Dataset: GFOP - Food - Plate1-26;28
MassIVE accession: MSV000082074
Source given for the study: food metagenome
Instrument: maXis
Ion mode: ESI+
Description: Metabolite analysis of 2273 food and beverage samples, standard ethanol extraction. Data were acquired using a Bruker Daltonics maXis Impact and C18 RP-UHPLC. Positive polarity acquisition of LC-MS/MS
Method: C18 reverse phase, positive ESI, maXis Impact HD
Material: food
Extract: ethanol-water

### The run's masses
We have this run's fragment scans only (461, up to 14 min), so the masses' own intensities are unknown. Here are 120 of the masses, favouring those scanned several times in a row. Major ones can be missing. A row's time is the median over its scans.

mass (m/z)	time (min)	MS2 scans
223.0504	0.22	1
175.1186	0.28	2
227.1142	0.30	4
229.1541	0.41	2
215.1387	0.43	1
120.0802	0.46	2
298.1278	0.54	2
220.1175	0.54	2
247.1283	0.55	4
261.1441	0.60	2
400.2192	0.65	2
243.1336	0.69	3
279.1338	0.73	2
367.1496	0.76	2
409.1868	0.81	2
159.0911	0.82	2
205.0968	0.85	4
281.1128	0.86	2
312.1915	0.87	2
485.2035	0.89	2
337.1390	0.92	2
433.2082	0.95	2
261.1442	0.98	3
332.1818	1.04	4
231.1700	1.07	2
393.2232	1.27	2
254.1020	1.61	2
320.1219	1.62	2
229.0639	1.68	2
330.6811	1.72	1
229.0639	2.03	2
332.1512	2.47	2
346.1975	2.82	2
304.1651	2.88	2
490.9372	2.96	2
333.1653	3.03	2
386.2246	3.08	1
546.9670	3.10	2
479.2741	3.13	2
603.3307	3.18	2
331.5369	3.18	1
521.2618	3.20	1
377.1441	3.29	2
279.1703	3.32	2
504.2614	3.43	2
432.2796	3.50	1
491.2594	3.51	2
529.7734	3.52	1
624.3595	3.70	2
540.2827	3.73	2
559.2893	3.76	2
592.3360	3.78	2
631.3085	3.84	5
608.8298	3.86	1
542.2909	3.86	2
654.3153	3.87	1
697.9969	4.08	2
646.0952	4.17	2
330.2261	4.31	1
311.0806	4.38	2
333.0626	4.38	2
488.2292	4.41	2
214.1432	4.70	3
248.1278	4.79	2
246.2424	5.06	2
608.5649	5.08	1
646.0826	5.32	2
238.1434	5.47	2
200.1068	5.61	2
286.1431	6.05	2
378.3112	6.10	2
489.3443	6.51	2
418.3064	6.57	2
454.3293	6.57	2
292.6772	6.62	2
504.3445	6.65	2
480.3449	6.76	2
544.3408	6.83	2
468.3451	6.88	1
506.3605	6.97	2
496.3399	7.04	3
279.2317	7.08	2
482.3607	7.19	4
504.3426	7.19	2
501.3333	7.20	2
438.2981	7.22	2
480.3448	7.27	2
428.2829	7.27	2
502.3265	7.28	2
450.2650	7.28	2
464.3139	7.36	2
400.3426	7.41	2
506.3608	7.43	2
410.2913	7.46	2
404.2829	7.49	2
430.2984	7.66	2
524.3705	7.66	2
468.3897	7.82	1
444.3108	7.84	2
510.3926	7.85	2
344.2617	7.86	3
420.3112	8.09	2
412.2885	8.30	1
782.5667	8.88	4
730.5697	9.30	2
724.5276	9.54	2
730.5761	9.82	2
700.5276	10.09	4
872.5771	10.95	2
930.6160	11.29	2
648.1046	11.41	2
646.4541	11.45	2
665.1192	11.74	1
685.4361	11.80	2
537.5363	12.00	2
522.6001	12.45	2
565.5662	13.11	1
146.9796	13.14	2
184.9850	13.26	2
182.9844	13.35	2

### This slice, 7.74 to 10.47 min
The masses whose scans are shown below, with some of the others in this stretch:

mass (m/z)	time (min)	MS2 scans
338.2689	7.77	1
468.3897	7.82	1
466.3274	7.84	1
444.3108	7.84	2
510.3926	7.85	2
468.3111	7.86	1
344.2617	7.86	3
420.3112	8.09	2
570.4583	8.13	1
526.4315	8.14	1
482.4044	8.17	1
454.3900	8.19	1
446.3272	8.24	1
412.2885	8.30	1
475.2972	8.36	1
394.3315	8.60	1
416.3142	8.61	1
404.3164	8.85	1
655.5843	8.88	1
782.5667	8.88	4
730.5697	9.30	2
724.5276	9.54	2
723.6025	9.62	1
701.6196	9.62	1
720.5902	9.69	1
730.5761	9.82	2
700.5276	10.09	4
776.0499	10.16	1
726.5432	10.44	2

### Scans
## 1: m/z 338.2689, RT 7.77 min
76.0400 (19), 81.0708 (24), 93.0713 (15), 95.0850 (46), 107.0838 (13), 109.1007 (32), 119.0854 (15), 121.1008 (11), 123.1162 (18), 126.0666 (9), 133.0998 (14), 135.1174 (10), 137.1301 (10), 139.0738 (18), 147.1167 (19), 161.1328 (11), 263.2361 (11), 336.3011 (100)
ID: Composition C20H36NO3+; not identified further. (p = 1.00). Likely class: Carboxylic acids and derivatives.
Annotated peaks: 76.0400 C2H6NO2+ | 95.0850 C7H11+ | 109.1007 C8H13+ | 119.0854 C9H11+ | 121.1008 C9H13+ | 123.1162 C9H15+ | 133.0998 C10H13+ | 147.1167 C11H15+ (loss of C9H21NO3) | 161.1328 C12H17+ (loss of C8H19NO3) | 263.2361 C18H31O+ (loss of C2H5NO2)

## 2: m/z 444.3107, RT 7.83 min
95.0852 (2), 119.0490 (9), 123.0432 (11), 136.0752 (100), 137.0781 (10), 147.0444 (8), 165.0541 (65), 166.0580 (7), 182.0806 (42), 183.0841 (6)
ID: [M+H]+ of FA 18:2 amide of tyrosine, C27H41NO4; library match, given at the level the spectrum supports.
Annotated peaks: 95.0852 C7H11+ | 119.0490 C8H7O+ | 123.0432 C7H7O2+ | 136.0752 C8H10NO+ | 147.0444 C9H7O2+ | 165.0541 C9H9O3+ | 182.0806 C9H12NO3+

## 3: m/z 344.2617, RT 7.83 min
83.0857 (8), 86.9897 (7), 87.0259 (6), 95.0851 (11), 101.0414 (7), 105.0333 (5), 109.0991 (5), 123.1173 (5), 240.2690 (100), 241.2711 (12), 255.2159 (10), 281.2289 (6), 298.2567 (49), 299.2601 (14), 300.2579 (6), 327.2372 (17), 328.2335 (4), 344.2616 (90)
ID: Ion C19H38NO2S+, likely [M+H]+ of C19H37NO2S; structure open. (p = 0.97).
Candidates for C19H37NO2S [M+H]+, with the chance of each: CCCCCCCCCCCCCCCC1NC(C(=O)O)CS1 (in silico) (21%) | not listed (79%)
Annotated peaks: 83.0857 C6H11+ | 86.9897 C3H3OS+ | 87.0259 C4H7S+ | 95.0851 C7H11+ | 101.0414 C5H9S+ | 105.0333 C7H5O+ | 123.1173 C9H15+ | 240.2690 C16H34N+ (loss of C3H4O2S) | 281.2289 C18H33S+ (loss of CH5NO2) | 298.2567 C18H36NS+ (loss of CH2O2) | 344.2616 precursor

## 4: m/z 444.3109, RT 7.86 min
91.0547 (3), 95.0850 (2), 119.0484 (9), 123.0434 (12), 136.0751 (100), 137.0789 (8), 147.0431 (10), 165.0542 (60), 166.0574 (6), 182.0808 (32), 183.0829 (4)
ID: Lipid FA 18:2 amide of tyrosine (C27H41NO4, [M+H]+), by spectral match.
Annotated peaks: 91.0547 C7H7+ | 95.0850 C7H11+ | 119.0484 C8H7O+ | 123.0434 C7H7O2+ | 136.0751 C8H10NO+ | 147.0431 C9H7O2+ | 165.0542 C9H9O3+ | 182.0808 C9H12NO3+

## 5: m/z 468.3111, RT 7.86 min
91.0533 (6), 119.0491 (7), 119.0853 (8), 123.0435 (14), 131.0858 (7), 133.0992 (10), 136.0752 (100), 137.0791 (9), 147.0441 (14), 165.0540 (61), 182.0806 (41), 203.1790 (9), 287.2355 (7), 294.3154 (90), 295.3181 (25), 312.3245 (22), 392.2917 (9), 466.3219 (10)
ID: A weak lead: FA 20:4 amide of tyrosine, C29H41NO4, [M+H]+. (p = 0.67).
Annotated peaks: 91.0533 C7H7+ | 119.0491 C8H7O+ | 119.0853 C9H11+ | 123.0435 C7H7O2+ | 131.0858 C10H11+ | 136.0752 C8H10NO+ | 147.0441 C9H7O2+ | 165.0540 C9H9O3+ | 182.0806 C9H12NO3+ | 203.1790 C15H23+ | 287.2355 C20H31O+ (loss of C9H11NO3) | 392.2917 C27H38NO+ (loss of C2H4O3)

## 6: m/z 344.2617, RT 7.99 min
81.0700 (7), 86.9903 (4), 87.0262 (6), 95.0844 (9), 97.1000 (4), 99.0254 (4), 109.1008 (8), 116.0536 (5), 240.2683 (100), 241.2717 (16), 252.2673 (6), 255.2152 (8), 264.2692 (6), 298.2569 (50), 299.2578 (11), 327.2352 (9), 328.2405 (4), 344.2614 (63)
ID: Composition C19H38NO2S+; not identified further. (p = 0.98). Likely class: Carboxylic acids and derivatives.
Annotated peaks: 81.0700 C6H9+ | 87.0262 C4H7S+ | 95.0844 C7H11+ | 109.1008 C8H13+ | 240.2683 C16H34N+ (loss of C3H4O2S) | 252.2673 C17H34N+ (loss of C2H4O2S) | 264.2692 C18H34N+ (loss of CH4O2S) | 298.2569 C18H36NS+ (loss of CH2O2) | 327.2352 C19H35O2S+ (loss of NH3) | 344.2614 precursor

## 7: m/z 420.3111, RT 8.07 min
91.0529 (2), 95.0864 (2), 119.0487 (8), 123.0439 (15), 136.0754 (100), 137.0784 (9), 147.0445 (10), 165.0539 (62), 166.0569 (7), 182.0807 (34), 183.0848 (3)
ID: Level 2: Tyr-C16:0 | C25H41NO4 | [M+H]+ | C(CCCCC)CCCCCCCCCC(=O)NC(Cc1ccc(O)cc1)C(=O)O Chain isomers are possible.
Annotated peaks: 119.0487 C8H7O+ | 123.0439 C7H7O2+ | 136.0754 C8H10NO+ | 147.0445 C9H7O2+ | 165.0539 C9H9O3+ | 182.0807 C9H12NO3+

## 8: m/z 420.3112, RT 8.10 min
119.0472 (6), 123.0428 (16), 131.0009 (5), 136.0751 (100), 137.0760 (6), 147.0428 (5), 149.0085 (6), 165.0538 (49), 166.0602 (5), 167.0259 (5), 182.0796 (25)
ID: C25H41NO4, seen as [M+H]+. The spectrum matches Tyr-C16:0, CCCCCCCCCCCCCCCC(=O)NC(Cc1ccc(O)cc1)C(=O)O (MSI level 2). Chain isomers are possible.
Annotated peaks: 123.0428 C7H7O2+ | 136.0751 C8H10NO+ | 147.0428 C9H7O2+ | 165.0538 C9H9O3+ | 182.0796 C9H12NO3+

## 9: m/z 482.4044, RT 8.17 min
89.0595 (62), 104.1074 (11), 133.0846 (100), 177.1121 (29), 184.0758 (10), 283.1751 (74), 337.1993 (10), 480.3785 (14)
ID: Ion C25H56NO7+, likely [M+NH4]+ of C25H52O7; structure open. (p = 0.92).
Candidates for C25H52O7 [M+NH4]+, with the chance of each: CCCCCCCCCCCCCOCCOCCOCCOCCOCCOCCO (28%) | CCCCCCCCCCCC(C)OCCOCCOCCOCCOCCOCCO (in silico) (6%) | not listed (66%)
Annotated peaks: 283.1751 C12H27O7+ (loss of C13H29N)

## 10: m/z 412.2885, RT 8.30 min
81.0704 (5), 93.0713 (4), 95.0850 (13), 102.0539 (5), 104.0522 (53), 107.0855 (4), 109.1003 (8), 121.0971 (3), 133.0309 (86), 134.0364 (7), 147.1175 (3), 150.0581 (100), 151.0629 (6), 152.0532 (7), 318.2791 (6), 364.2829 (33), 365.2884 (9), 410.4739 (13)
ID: A weak lead: FA 18:2 amide of methionine, C23H41NO3S, [M+H]+. (p = 0.60).
Annotated peaks: 81.0704 C6H9+ | 95.0850 C7H11+ | 102.0539 C4H8NO2+ | 104.0522 C4H10NS+ | 109.1003 C8H13+ | 133.0309 C5H9O2S+ | 150.0581 C5H12NO2S+ | 152.0532 C8H10NS+ | 318.2791 C21H36NO+ (loss of C2H6O2S) | 364.2829 C22H38NO3+ (loss of CH4S)

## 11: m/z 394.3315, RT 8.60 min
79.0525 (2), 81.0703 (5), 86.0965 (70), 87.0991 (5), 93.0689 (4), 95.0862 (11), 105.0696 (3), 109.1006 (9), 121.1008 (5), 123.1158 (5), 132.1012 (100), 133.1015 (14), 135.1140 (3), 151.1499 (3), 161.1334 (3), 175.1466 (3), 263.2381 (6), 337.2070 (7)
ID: A weak lead: FA 18:2 amide of leucine, C24H43NO3, [M+H]+. (p = 0.64).
Annotated peaks: 81.0703 C6H9+ | 86.0965 C5H12N+ | 95.0862 C7H11+ | 109.1006 C8H13+ | 121.1008 C9H13+ | 123.1158 C9H15+ | 132.1012 C6H14NO2+ | 133.1015 C10H13+

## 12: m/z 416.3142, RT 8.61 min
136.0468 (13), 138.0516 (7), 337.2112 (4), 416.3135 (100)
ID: Comes out with scan 11, and the two masses fit one molecule, C24H43NO3, as [M+H]+ there and [M+Na]+ here. The ion is then C24H43NNaO3+.

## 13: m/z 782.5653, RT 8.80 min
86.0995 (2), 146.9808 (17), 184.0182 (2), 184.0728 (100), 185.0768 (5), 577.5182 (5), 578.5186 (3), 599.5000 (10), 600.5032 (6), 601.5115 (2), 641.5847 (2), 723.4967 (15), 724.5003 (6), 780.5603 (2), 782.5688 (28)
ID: Composition C42H82NNaO8P+; not identified further. (p = 0.97).
Annotated peaks: 146.9808 C2H5NaO4P+ | 577.5182 C37H69O4+ | 782.5688 precursor

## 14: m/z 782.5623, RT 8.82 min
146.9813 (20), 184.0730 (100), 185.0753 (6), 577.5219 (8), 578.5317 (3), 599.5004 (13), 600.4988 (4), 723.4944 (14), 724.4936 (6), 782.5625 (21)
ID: Composition C42H82NNaO8P+; not identified further. (p = 0.97).
Annotated peaks: 146.9813 C2H5NaO4P+ | 723.4944 C39H73NaO8P+ (loss of C3H9N) | 782.5625 precursor

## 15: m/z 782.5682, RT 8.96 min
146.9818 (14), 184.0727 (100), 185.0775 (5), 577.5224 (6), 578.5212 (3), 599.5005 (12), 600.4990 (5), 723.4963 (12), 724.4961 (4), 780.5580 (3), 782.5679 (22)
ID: Composition C42H82NNaO8P+; not identified further. (p = 0.97).
Annotated peaks: 146.9818 C2H5NaO4P+ | 782.5679 precursor

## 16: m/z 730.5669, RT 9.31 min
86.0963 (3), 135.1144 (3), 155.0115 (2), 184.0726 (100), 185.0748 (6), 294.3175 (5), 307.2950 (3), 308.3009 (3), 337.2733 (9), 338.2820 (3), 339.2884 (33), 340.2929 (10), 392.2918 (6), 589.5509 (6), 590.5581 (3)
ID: Best ion formula, uncertain: C41H79NO7P+. What was isolated is the M+2 isotope of that ion. (p = 0.65)

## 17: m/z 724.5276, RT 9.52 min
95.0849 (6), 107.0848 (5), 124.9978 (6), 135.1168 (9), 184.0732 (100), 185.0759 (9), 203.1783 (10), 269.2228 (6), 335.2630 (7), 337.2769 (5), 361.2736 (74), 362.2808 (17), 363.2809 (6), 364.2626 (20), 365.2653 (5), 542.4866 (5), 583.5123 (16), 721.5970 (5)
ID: Composition C41H75NO7P+; not identified further. (p = 0.99).
Annotated peaks: 95.0849 C7H11+ | 107.0848 C8H11+ | 135.1168 C10H15+ | 184.0732 C5H15NO4P+ | 203.1783 C15H23+ | 361.2736 C23H37O3+ | 364.2626 C25H34NO+

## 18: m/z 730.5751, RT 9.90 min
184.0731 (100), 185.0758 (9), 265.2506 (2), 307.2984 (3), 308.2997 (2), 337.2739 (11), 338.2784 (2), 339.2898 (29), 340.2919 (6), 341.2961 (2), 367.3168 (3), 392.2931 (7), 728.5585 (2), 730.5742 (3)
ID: Composition C41H81NO7P+; not identified further. (p = 0.91).
Annotated peaks: 184.0731 C5H15NO4P+ | 337.2739 C21H37O3+ | 339.2898 C21H39O3+ | 730.5742 precursor

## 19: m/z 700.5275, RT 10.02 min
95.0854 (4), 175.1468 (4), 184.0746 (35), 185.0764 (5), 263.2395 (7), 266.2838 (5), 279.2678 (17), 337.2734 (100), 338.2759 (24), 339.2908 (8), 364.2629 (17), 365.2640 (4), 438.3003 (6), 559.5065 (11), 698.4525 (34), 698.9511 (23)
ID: Composition C39H75NO7P+; not identified further. (p = 0.99).
Annotated peaks: 184.0746 C12H10NO+ | 266.2838 C18H36N+ | 279.2678 C19H35O+ | 337.2734 C21H37O3+ | 364.2629 C25H34NO+ | 559.5065 C37H67O3+ (loss of C2H8NO4P)

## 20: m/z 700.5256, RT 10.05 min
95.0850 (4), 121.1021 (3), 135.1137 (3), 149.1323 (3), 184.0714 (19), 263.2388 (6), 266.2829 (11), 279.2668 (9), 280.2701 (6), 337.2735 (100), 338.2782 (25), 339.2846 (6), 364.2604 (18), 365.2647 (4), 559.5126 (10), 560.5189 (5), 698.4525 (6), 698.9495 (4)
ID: Composition C39H75NO7P+; not identified further. (p = 1.00).
Annotated peaks: 266.2829 C18H36N+ | 279.2668 C19H35O+ | 337.2735 C21H37O3+

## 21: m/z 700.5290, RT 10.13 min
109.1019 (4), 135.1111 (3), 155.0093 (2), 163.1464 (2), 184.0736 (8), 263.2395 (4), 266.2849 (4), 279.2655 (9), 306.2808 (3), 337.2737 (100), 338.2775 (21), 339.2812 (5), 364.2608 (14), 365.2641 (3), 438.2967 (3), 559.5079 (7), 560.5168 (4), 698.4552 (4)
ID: Composition C39H75NO7P+; not identified further. (p = 1.00). Likely class: Glycerophospholipids.
Annotated peaks: 184.0736 C5H15NO4P+ | 337.2737 C21H37O3+ | 559.5079 C37H67O3+ (loss of C2H8NO4P)

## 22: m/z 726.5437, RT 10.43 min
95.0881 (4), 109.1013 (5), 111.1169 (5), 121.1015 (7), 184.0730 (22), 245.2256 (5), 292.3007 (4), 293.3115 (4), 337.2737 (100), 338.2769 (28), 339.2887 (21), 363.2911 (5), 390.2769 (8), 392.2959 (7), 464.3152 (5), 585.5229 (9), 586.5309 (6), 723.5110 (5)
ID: Composition C41H77NO7P+; not identified further. (p = 0.99).
Annotated peaks: 109.1013 C8H13+ | 111.1169 C8H15+ | 121.1015 C9H13+ | 184.0730 C5H15NO4P+ | 245.2256 C18H29+ | 337.2737 C21H37O3+ | 339.2887 C21H39O3+ | 585.5229 C39H69O3+ (loss of C2H8NO4P) | 586.5309 C35H73NO3P+ (loss of C6H4O4)

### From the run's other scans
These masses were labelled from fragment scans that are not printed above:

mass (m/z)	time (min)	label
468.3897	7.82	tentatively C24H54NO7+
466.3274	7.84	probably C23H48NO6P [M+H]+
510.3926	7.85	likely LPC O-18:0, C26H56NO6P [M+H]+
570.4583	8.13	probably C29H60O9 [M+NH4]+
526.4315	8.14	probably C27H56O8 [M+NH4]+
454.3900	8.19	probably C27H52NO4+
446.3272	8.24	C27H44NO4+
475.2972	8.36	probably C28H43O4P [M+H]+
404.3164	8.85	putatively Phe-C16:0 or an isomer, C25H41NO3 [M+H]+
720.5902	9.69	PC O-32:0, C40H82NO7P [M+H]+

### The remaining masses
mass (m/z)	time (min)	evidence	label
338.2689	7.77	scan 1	C20H36NO3+
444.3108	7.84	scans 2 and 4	putatively FA 18:2 amide of tyrosine, C27H41NO4 [M+H]+
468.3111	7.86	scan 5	tentatively FA 20:4 amide of tyrosine, C29H41NO4 [M+H]+
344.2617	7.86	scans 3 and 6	probably C19H37NO2S [M+H]+
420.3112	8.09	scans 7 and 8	putatively Tyr-C16:0 or an isomer, C25H41NO4 [M+H]+
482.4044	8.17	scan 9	probably C25H52O7 [M+NH4]+
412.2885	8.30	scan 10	tentatively FA 18:2 amide of methionine, C23H41NO3S [M+H]+
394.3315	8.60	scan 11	tentatively FA 18:2 amide of leucine, C24H43NO3 [M+H]+
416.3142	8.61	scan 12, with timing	probably [M+Na]+ of the molecule that gives 394.3315 (tentatively FA 18:2 amide of leucine)
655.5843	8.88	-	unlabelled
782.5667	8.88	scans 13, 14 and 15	C42H82NNaO8P+
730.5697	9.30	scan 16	perhaps an isotope peak of C41H79NO7P+
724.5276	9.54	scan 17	C41H75NO7P+
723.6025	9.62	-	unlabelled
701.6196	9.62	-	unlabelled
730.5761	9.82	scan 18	C41H81NO7P+
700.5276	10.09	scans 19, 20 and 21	C39H75NO7P+
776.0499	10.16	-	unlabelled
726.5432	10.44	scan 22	C41H77NO7P+

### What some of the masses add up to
- At 8.60 min, 2 masses probably come from one molecule, tentatively FA 18:2 amide of leucine (C24H43NO3): 394.3315 [M+H]+ and 416.3142 [M+Na]+.